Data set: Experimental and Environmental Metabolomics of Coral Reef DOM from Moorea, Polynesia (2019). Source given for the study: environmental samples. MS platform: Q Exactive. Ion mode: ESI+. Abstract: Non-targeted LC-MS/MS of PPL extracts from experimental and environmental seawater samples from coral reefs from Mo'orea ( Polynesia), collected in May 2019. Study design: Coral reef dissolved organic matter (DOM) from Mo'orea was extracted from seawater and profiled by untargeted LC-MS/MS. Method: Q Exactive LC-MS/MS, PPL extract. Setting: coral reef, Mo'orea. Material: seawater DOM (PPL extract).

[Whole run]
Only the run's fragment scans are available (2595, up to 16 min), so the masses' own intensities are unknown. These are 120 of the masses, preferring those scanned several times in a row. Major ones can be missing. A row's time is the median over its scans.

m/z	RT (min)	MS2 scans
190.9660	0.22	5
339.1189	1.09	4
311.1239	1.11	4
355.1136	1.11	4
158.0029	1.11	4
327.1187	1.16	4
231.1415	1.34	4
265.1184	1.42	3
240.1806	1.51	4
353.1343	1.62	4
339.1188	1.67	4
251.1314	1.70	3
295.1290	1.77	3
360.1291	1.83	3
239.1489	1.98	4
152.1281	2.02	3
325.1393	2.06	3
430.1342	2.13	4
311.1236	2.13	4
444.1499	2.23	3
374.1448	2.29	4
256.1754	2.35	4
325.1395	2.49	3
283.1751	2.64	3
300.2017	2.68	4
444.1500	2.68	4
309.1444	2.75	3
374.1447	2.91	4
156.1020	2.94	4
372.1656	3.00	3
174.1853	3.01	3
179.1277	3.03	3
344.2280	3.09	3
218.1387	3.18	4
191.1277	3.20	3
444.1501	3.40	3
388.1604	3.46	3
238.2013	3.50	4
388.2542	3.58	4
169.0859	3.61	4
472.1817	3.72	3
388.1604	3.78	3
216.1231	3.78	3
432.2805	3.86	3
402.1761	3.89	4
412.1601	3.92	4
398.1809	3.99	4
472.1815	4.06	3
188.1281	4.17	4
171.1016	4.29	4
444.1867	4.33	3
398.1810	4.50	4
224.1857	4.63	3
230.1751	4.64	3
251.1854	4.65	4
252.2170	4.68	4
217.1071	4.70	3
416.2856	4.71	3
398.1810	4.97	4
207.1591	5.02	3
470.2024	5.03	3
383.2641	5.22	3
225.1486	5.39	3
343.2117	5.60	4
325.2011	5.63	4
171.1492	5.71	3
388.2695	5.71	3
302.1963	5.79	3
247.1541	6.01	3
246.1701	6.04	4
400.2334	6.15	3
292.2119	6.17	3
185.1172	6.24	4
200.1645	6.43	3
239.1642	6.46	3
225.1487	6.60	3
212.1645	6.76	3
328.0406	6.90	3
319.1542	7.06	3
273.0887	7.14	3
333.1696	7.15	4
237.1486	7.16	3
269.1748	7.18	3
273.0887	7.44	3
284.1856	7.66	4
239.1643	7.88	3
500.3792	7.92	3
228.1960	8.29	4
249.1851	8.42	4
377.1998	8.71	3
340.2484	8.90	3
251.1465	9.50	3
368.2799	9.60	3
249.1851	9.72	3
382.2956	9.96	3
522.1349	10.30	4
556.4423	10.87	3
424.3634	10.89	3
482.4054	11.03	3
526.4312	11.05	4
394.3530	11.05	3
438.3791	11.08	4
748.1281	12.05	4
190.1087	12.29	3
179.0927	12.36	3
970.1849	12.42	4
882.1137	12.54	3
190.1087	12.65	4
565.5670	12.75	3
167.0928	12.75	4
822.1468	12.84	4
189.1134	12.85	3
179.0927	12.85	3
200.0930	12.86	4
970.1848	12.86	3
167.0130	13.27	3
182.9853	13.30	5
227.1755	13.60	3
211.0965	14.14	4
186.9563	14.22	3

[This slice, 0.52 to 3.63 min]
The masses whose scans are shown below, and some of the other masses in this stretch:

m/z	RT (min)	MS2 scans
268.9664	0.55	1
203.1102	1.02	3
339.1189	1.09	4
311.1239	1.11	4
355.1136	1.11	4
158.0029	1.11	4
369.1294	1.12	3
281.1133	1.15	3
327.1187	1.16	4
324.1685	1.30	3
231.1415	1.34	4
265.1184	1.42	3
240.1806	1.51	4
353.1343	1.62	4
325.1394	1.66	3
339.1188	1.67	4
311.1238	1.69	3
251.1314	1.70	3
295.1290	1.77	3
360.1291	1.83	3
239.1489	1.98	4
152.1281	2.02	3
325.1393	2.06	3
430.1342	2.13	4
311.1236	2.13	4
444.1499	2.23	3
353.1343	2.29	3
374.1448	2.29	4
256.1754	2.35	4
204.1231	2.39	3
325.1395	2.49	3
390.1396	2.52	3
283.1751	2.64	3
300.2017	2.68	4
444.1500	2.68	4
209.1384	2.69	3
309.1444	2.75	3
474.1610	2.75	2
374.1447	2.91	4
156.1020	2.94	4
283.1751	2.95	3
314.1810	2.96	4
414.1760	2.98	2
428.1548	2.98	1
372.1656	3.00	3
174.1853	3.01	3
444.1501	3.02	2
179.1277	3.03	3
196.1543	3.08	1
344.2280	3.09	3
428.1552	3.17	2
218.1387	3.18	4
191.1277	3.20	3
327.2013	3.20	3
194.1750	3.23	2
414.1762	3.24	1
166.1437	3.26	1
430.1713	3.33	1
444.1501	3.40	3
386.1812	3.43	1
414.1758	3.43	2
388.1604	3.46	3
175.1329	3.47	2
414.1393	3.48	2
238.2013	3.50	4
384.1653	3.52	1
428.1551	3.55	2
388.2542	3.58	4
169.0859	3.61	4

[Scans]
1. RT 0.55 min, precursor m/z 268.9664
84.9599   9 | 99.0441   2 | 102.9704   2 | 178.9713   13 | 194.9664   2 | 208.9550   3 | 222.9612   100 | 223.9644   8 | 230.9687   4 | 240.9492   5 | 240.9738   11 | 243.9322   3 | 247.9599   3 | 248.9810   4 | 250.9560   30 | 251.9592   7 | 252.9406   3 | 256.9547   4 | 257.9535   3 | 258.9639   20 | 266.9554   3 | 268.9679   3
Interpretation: Likely inorganic or metal-containing ion. Estimated probability 0.65.

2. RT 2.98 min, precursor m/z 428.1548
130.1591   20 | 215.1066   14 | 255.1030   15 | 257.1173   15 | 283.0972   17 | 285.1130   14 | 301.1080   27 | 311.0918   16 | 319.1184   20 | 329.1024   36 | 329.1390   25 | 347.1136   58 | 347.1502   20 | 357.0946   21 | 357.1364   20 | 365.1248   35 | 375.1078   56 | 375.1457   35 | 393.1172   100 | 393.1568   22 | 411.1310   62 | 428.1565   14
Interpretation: C19H26NO10+; most likely C19H22O10 as [M+NH4]+. No structure assigned. Estimated probability 0.89.
Peak formulas, by exact mass:
215.1066: C14H15O2+
257.1173: C16H17O3+
283.0972: C17H15O4+
285.1130: C17H17O4+
301.1080: C17H17O5+
311.0918: C18H15O5+
319.1184: C17H19O6+
329.1024: C18H17O6+
347.1136: C18H19O7+
375.1078: C19H19O8+ loss of 2 H2O + NH3
393.1172: C19H21O9+ loss of H2O + NH3
428.1565: C19H26NO10+ precursor

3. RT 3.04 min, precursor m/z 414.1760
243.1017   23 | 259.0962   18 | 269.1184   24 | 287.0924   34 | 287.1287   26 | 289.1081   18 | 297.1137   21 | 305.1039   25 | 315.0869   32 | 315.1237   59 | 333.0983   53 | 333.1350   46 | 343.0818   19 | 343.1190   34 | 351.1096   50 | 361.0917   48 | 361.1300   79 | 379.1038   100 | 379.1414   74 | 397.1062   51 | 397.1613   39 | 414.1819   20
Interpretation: Ion formula C19H28NO9+; adduct and structure open. A better scan would help confirm this.

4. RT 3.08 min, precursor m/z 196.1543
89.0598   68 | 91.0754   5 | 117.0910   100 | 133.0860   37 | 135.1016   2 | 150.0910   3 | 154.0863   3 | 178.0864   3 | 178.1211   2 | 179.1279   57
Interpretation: Likely 2-[2-(2-Ethoxyethoxy)ethoxy]ethanol, CCOCCOCCOCCO (C8H18O4, [M+NH4]+). Estimated probability 0.74. Likely class: Organooxygen compounds.
Peak formulas, by exact mass:
89.0598: C4H9O2+
91.0754: C4H11O2+
117.0910: C6H13O2+
133.0860: C6H13O3+
179.1279: C8H19O4+ loss of NH3
Chance of each structure for C8H18O4 [M+NH4]+:
2-[2-(2-Ethoxyethoxy)ethoxy]ethanol, CCOCCOCCOCCO 0.74
other 0.26

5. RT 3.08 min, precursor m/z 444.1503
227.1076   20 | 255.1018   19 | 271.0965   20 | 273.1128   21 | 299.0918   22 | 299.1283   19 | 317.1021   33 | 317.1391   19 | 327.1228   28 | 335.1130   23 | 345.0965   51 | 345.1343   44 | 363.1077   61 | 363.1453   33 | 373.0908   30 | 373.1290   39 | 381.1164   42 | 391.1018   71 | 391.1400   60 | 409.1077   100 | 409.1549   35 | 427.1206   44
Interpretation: C19H26NO11+; most likely C19H22O11 as [M+NH4]+. No structure assigned. Estimated probability 0.98.
Peak formulas, by exact mass:
227.1076: C15H15O2+
255.1018: C16H15O3+
271.0965: C16H15O4+
273.1128: C16H17O4+
299.0918: C17H15O5+
299.1283: C18H19O4+
317.1021: C17H17O6+
317.1391: C18H21O5+
335.1130: C17H19O7+
345.0965: C18H17O7+
363.1077: C18H19O8+
391.1018: C19H19O9+ loss of 2 H2O + NH3

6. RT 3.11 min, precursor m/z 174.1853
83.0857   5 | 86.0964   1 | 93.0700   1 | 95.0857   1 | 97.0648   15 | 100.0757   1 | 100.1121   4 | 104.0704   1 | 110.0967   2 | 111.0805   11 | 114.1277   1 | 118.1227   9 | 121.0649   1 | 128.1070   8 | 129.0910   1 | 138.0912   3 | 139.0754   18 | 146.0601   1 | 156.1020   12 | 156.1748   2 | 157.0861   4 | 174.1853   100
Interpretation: Ion formula C10H24NO+; adduct and structure open.

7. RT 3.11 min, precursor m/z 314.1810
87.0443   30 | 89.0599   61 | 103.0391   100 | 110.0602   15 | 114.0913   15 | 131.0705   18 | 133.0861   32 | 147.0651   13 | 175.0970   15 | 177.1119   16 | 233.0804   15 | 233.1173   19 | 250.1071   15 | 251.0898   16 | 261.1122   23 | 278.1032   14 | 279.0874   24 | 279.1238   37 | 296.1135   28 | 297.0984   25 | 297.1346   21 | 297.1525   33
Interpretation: Best ion formula, uncertain: C12H28NO8+.

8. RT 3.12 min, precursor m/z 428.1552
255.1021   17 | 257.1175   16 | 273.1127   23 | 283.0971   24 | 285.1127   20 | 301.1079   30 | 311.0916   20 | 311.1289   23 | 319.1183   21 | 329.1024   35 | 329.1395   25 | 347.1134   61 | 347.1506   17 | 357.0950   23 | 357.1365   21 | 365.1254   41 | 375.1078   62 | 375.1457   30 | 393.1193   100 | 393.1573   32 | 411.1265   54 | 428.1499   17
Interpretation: C19H26NO10+; most likely C19H22O10 as [M+NH4]+. No structure assigned. Estimated probability 0.90.
Peak formulas, by exact mass:
255.1021: C16H15O3+
257.1175: C16H17O3+
273.1127: C16H17O4+
283.0971: C17H15O4+
285.1127: C17H17O4+
301.1079: C17H17O5+
311.0916: C18H15O5+
319.1183: C17H19O6+
329.1024: C18H17O6+
347.1134: C18H19O7+
375.1078: C19H19O8+ loss of 2 H2O + NH3
393.1193: C19H21O9+ loss of H2O + NH3

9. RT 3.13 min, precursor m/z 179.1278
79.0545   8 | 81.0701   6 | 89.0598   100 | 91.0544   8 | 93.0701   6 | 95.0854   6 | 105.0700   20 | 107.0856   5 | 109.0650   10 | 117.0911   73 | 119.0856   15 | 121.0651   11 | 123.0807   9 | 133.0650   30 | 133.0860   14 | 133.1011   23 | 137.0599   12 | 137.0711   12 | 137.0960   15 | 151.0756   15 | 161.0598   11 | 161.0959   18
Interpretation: Comes out with scan 4, and the two masses fit one molecule, C8H18O4, as [M+NH4]+ there and [M+H]+ here. [M+H]+ of C8H18O4; a weak lead is 2-[2-(2-Ethoxyethoxy)ethoxy]ethanol, CCOCCOCCOCCO or something close to it. Estimated probability 0.55. Likely class: Organooxygen compounds.
Peak formulas, by exact mass:
79.0545: C6H7+
81.0701: C6H9+
89.0598: C4H9O2+ loss of C4H10O2
91.0544: C7H7+
93.0701: C7H9+
95.0854: C7H11+
107.0856: C8H11+
109.0650: C7H9O+
117.0911: C6H13O2+ loss of C2H6O2
133.0860: C6H13O3+ loss of C2H6O
Chance of each structure for C8H18O4 [M+H]+:
2-[2-(2-Ethoxyethoxy)ethoxy]ethanol, CCOCCOCCOCCO 0.27
other 0.73

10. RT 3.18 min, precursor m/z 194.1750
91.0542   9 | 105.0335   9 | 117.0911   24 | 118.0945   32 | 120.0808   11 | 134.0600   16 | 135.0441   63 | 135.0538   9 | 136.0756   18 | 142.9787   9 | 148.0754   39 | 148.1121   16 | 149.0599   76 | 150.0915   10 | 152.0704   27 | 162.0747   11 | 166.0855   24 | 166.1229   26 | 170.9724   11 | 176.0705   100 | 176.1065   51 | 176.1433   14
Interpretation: No confident formula. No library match.

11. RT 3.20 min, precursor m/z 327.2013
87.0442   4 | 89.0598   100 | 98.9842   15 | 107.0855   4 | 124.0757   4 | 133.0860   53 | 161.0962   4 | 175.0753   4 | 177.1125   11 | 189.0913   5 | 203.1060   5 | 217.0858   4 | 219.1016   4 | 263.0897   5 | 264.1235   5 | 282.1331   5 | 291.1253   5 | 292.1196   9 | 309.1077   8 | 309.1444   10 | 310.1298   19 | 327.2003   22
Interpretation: [M+H]+ of C14H30O8; a weak lead is heptaethylene glycol, OCCOCCOCCOCCOCCOCCOCCO or something close to it. Estimated probability 0.68.
Peak formulas, by exact mass:
87.0442: C4H7O2+
89.0598: C4H9O2+
107.0855: C8H11+
133.0860: C6H13O3+
161.0962: C11H13O+
177.1125: C8H17O4+
327.2003: C14H31O8+ precursor
Chance of each structure for C14H30O8 [M+H]+:
heptaethylene glycol, OCCOCCOCCOCCOCCOCCOCCO 0.13
other 0.87

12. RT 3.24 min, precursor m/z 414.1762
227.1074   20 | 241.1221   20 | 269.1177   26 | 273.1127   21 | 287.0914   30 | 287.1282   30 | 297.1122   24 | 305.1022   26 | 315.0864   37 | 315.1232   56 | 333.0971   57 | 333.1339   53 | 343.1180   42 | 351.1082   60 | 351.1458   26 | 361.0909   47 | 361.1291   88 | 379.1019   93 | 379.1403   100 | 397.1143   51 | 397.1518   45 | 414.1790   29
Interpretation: C19H28NO9+; most likely C19H24O9 as [M+NH4]+. No structure assigned. Estimated probability 0.98.
Peak formulas, by exact mass:
227.1074: C15H15O2+
241.1221: C16H17O2+
269.1177: C17H17O3+
273.1127: C16H17O4+
287.0914: C16H15O5+
287.1282: C17H19O4+
297.1122: C18H17O4+
305.1022: C16H17O6+
315.0864: C17H15O6+
315.1232: C18H19O5+
333.0971: C17H17O7+
333.1339: C18H21O6+
343.1180: C19H19O6+
351.1082: C17H19O8+
361.1291: C19H21O7+ loss of 2 H2O + NH3
414.1790: C19H28NO9+ precursor

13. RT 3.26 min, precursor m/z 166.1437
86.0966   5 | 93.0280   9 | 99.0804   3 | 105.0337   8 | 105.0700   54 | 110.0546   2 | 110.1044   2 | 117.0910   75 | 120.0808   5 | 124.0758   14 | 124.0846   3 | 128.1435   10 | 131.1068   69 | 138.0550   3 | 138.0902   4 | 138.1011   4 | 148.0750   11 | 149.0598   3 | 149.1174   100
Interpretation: Best ion formula, uncertain: C7H20NO3+. This spectrum alone may not be enough to confirm it. Estimated probability 0.84.
Peak formulas, by exact mass:
117.0910: C6H13O2+
131.1068: C7H15O2+ loss of H2O + NH3
149.1174: C7H17O3+ loss of NH3

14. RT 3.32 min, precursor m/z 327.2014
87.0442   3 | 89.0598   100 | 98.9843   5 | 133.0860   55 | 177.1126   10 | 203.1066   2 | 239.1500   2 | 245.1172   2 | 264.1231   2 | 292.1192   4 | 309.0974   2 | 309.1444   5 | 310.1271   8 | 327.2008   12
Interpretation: [M+H]+ of C14H30O8; a weak lead is heptaethylene glycol, OCCOCCOCCOCCOCCOCCOCCO or something close to it. Estimated probability 0.70.
Peak formulas, by exact mass:
89.0598: C4H9O2+
133.0860: C6H13O3+
177.1126: C8H17O4+
327.2008: C14H31O8+ precursor
Chance of each structure for C14H30O8 [M+H]+:
heptaethylene glycol, OCCOCCOCCOCCOCCOCCOCCO 0.14
other 0.86

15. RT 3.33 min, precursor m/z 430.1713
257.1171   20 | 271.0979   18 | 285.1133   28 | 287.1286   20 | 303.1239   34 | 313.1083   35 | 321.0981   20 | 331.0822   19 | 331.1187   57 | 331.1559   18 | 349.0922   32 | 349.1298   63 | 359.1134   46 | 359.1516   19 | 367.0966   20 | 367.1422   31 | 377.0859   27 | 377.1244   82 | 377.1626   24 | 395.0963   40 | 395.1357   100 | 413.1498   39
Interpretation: C19H28NO10+; most likely C19H24O10 as [M+NH4]+. No structure assigned.

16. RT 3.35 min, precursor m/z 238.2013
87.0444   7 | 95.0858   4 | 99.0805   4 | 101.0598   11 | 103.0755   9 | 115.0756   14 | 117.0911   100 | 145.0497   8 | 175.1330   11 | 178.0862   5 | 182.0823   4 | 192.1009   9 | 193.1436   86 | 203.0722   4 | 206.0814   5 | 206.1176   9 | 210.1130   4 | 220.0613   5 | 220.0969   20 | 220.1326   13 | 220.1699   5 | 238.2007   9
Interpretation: C11H28NO4+; most likely C11H24O4 as [M+NH4]+. No structure assigned. Estimated probability 0.80.
Peak formulas, by exact mass:
87.0444: C4H7O2+
95.0858: C7H11+
99.0805: C6H11O+
101.0598: C5H9O2+
103.0755: C5H11O2+
115.0756: C6H11O2+
117.0911: C6H13O2+
175.1330: C9H19O3+
193.1436: C9H21O4+ loss of C2H7N
238.2007: C11H28NO4+ precursor

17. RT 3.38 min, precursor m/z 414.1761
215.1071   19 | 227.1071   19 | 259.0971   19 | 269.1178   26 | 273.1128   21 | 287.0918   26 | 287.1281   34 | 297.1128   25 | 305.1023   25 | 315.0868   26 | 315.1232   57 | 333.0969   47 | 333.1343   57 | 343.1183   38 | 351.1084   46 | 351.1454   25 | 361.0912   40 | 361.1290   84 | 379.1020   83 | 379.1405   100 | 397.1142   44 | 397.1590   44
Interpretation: C19H28NO9+; most likely C19H24O9 as [M+NH4]+. No structure assigned. Estimated probability 0.97.
Peak formulas, by exact mass:
215.1071: C14H15O2+
227.1071: C15H15O2+
269.1178: C17H17O3+
273.1128: C16H17O4+
287.0918: C16H15O5+
287.1281: C17H19O4+
297.1128: C18H17O4+
305.1023: C16H17O6+
315.0868: C17H15O6+
315.1232: C18H19O5+
333.0969: C17H17O7+
333.1343: C18H21O6+
343.1183: C19H19O6+
351.1084: C17H19O8+
361.1290: C19H21O7+ loss of 2 H2O + NH3

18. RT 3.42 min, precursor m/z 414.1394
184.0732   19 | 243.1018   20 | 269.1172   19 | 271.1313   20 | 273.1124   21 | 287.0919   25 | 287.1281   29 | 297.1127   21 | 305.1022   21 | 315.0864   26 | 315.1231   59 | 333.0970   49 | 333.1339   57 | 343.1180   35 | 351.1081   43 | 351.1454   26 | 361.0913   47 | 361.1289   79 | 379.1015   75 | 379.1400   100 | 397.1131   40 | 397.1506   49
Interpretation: Ion formula C18H24NO10+; adduct and structure open. Estimated probability 0.98.
Peak formulas, by exact mass:
243.1018: C15H15O3+
269.1172: C17H17O3+
273.1124: C16H17O4+
287.0919: C16H15O5+
287.1281: C17H19O4+
305.1022: C16H17O6+
315.0864: C17H15O6+
333.0970: C17H17O7+
351.1081: C17H19O8+ loss of CH5NO2
361.0913: C18H17O8+ loss of 2 H2O + NH3
379.1015: C18H19O9+ loss of H2O + NH3
397.1131: C18H21O10+ loss of NH3

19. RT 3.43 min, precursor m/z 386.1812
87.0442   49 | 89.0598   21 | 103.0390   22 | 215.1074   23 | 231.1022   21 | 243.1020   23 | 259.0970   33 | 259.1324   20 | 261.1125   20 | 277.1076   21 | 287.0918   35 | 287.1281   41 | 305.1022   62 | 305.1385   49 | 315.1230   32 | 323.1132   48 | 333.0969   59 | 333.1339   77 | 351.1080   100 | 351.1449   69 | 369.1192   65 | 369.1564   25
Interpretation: C18H28NO8+; most likely C18H24O8 as [M+NH4]+. No structure assigned. Estimated probability 0.98.
Peak formulas, by exact mass:
87.0442: C4H7O2+
89.0598: C4H9O2+
103.0390: C4H7O3+
243.1020: C15H15O3+
259.0970: C15H15O4+
259.1324: C16H19O3+
261.1125: C15H17O4+
277.1076: C15H17O5+
287.0918: C16H15O5+
287.1281: C17H19O4+
305.1022: C16H17O6+
305.1385: C17H21O5+
315.1230: C18H19O5+
323.1132: C16H19O7+
333.1339: C18H21O6+ loss of 2 H2O + NH3
351.1449: C18H23O7+ loss of H2O + NH3

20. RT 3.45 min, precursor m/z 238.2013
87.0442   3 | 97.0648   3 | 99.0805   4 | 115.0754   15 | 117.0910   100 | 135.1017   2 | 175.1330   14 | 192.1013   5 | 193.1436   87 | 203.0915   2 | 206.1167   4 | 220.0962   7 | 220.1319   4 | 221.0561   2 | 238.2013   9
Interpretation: C11H28NO4+; most likely C11H24O4 as [M+NH4]+. No structure assigned. Estimated probability 0.81.
Peak formulas, by exact mass:
99.0805: C6H11O+
115.0754: C6H11O2+
117.0910: C6H13O2+
175.1330: C9H19O3+
193.1436: C9H21O4+ loss of C2H7N
238.2013: C11H28NO4+ precursor

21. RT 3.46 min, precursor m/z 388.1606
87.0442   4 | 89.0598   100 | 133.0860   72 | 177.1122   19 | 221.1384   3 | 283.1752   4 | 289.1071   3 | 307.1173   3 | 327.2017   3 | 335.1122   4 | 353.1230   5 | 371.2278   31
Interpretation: C17H26NO9+; most likely C17H22O9 as [M+NH4]+. No structure assigned. Estimated probability 0.87.
Peak formulas, by exact mass:
87.0442: C4H7O2+
89.0598: C4H9O2+
133.0860: C6H13O3+
177.1122: C8H17O4+
353.1230: C17H21O8+ loss of H2O + NH3

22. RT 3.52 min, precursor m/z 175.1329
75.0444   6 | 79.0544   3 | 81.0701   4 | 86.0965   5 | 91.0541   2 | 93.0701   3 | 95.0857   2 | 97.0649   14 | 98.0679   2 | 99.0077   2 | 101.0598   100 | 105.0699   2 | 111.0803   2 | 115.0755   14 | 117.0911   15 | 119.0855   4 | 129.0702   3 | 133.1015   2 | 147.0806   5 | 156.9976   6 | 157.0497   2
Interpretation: C9H19O3+; most likely C9H18O3 as [M+H]+. No structure assigned. Estimated probability 0.90.
Peak formulas, by exact mass:
75.0444: C3H7O2+
97.0649: C6H9O+
101.0598: C5H9O2+ loss of C4H10O
115.0755: C6H11O2+ loss of C3H8O
117.0911: C6H13O2+ loss of C3H6O

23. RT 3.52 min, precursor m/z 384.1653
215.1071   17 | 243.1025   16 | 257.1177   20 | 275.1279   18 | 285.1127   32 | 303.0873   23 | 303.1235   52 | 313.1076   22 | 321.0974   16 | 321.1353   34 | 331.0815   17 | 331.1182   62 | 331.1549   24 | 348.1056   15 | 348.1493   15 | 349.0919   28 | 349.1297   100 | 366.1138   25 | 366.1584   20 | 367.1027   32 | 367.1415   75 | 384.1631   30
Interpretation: C18H26NO8+; most likely C18H22O8 as [M+NH4]+. No structure assigned.

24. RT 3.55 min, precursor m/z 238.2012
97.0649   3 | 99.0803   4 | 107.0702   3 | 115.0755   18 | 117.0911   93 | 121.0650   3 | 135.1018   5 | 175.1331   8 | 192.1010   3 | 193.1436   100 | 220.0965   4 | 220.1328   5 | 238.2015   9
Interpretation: Best ion formula, uncertain: C11H28NO4+. Estimated probability 0.67. Likely class: Organooxygen compounds.
Peak formulas, by exact mass:
115.0755: C6H11O2+
117.0911: C6H13O2+
135.1018: C6H15O3+
175.1331: C9H19O3+
193.1436: C9H21O4+ loss of C2H7N
238.2015: C11H28NO4+ precursor
Chance of each structure for C11H24O4 [M+NH4]+:
1-[1-(1-ethoxypropan-2-yloxy)propan-2-yloxy]propan-2-ol, CCOCC(C)OCC(C)OCC(C)O 0.13
3-[3-(3-ethoxypropoxy)propoxy]propan-1-ol, CCOCCCOCCCOCCCO 0.05
other 0.82

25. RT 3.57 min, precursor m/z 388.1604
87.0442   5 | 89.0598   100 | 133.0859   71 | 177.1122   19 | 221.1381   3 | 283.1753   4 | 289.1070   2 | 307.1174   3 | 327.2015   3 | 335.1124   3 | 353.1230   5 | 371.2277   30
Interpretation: C17H26NO9+; most likely C17H22O9 as [M+NH4]+. No structure assigned. Estimated probability 0.87.
Peak formulas, by exact mass:
87.0442: C4H7O2+
89.0598: C4H9O2+
133.0859: C6H13O3+
177.1122: C8H17O4+
353.1230: C17H21O8+ loss of H2O + NH3

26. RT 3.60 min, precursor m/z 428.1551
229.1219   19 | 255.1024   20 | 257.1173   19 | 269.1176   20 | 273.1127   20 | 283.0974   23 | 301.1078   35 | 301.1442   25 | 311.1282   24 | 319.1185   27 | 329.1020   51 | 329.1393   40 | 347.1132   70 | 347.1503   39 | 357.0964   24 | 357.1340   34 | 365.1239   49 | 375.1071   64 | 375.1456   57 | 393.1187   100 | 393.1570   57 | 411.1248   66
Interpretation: C19H26NO10+; most likely C19H22O10 as [M+NH4]+. No structure assigned. Estimated probability 0.90.
Peak formulas, by exact mass:
229.1219: C15H17O2+
255.1024: C16H15O3+
257.1173: C16H17O3+
269.1176: C17H17O3+
273.1127: C16H17O4+
283.0974: C17H15O4+
301.1078: C17H17O5+
301.1442: C18H21O4+
319.1185: C17H19O6+
329.1020: C18H17O6+
347.1132: C18H19O7+
357.0964: C19H17O7+
365.1239: C18H21O8+ loss of CH5NO2
375.1071: C19H19O8+ loss of 2 H2O + NH3
393.1187: C19H21O9+ loss of H2O + NH3

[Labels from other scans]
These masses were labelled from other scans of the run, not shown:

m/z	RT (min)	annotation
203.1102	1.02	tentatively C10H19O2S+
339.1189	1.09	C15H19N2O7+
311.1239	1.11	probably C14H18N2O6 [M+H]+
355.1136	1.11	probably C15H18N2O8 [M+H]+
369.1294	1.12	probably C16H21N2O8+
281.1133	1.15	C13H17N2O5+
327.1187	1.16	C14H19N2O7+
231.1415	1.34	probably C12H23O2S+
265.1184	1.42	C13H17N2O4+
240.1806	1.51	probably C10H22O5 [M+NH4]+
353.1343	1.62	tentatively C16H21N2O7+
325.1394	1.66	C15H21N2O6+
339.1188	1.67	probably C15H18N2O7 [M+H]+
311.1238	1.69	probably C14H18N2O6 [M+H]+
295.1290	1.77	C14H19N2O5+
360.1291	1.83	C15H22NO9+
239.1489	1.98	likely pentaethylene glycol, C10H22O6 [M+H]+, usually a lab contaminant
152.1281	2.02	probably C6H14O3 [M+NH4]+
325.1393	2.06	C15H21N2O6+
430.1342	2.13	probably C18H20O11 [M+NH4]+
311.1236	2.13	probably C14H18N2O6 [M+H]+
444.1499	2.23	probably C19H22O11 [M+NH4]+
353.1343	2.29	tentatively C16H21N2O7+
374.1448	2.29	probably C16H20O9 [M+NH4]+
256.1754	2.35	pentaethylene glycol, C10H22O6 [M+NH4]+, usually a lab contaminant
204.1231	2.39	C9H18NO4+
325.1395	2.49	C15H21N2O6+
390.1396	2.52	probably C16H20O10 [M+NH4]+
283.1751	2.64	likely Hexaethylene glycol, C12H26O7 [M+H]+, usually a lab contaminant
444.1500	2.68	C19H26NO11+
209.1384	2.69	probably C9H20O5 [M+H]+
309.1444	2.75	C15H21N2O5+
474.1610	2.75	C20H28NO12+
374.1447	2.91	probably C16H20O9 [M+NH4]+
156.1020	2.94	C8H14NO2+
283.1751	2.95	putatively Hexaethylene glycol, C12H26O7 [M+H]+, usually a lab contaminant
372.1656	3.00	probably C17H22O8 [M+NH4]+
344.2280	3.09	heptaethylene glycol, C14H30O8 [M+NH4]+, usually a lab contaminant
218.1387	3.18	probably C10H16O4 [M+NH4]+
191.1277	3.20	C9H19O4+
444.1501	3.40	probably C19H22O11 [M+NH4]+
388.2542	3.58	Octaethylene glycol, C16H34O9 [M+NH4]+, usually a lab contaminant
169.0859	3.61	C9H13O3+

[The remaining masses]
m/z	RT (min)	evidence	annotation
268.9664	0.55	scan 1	probably an inorganic or metal-containing ion
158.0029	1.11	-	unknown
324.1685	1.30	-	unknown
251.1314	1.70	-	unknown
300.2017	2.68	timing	probably [M+NH4]+ of the molecule that gives 283.1751 (likely Hexaethylene glycol), usually a lab contaminant
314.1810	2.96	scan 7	tentatively C12H28NO8+
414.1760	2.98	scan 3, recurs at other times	probably C19H28NO9+ (perhaps background, or a peak's tail)
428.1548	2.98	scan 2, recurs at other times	probably C19H22O10 [M+NH4]+ (perhaps background, or a peak's tail)
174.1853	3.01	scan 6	probably C10H24NO+
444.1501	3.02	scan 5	probably C19H22O11 [M+NH4]+
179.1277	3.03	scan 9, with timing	probably [M+H]+ of the molecule that gives 196.1543 (likely 2-[2-(2-Ethoxyethoxy)ethoxy]ethanol), usually a lab contaminant
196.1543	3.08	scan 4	likely 2-[2-(2-Ethoxyethoxy)ethoxy]ethanol, C8H18O4 [M+NH4]+, usually a lab contaminant
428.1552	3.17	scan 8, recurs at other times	probably C19H22O10 [M+NH4]+ (perhaps background, or a peak's tail)
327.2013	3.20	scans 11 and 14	tentatively heptaethylene glycol or an isomer, C14H30O8 [M+H]+, usually a lab contaminant
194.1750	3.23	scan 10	unknown
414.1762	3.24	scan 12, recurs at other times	probably C19H24O9 [M+NH4]+ (perhaps background, or a peak's tail)
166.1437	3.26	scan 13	tentatively C7H20NO3+
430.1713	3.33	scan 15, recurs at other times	probably C19H24O10 [M+NH4]+ (perhaps background, or a peak's tail)
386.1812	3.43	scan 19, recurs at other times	probably C18H24O8 [M+NH4]+ (perhaps background, or a peak's tail)
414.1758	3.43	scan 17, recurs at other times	probably C19H24O9 [M+NH4]+ (perhaps background, or a peak's tail)
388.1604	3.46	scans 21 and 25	probably C17H22O9 [M+NH4]+
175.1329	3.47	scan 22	probably C9H18O3 [M+H]+
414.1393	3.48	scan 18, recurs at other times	C18H24NO10+ (perhaps background, or a peak's tail)
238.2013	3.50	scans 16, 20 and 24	probably C11H24O4 [M+NH4]+
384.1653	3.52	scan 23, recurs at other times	probably C18H22O8 [M+NH4]+ (perhaps background, or a peak's tail)
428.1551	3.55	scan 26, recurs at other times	probably C19H22O10 [M+NH4]+ (perhaps background, or a peak's tail)

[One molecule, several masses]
- At 2.64 min, 2 masses probably come from one molecule, likely Hexaethylene glycol (C12H26O7), usually a lab contaminant: 283.1751 [M+H]+ and 300.2017 [M+NH4]+.
- At 3.08 min, 2 masses probably come from one molecule, likely 2-[2-(2-Ethoxyethoxy)ethoxy]ethanol (C8H18O4), usually a lab contaminant: 196.1543 [M+NH4]+ and 179.1277 [M+H]+.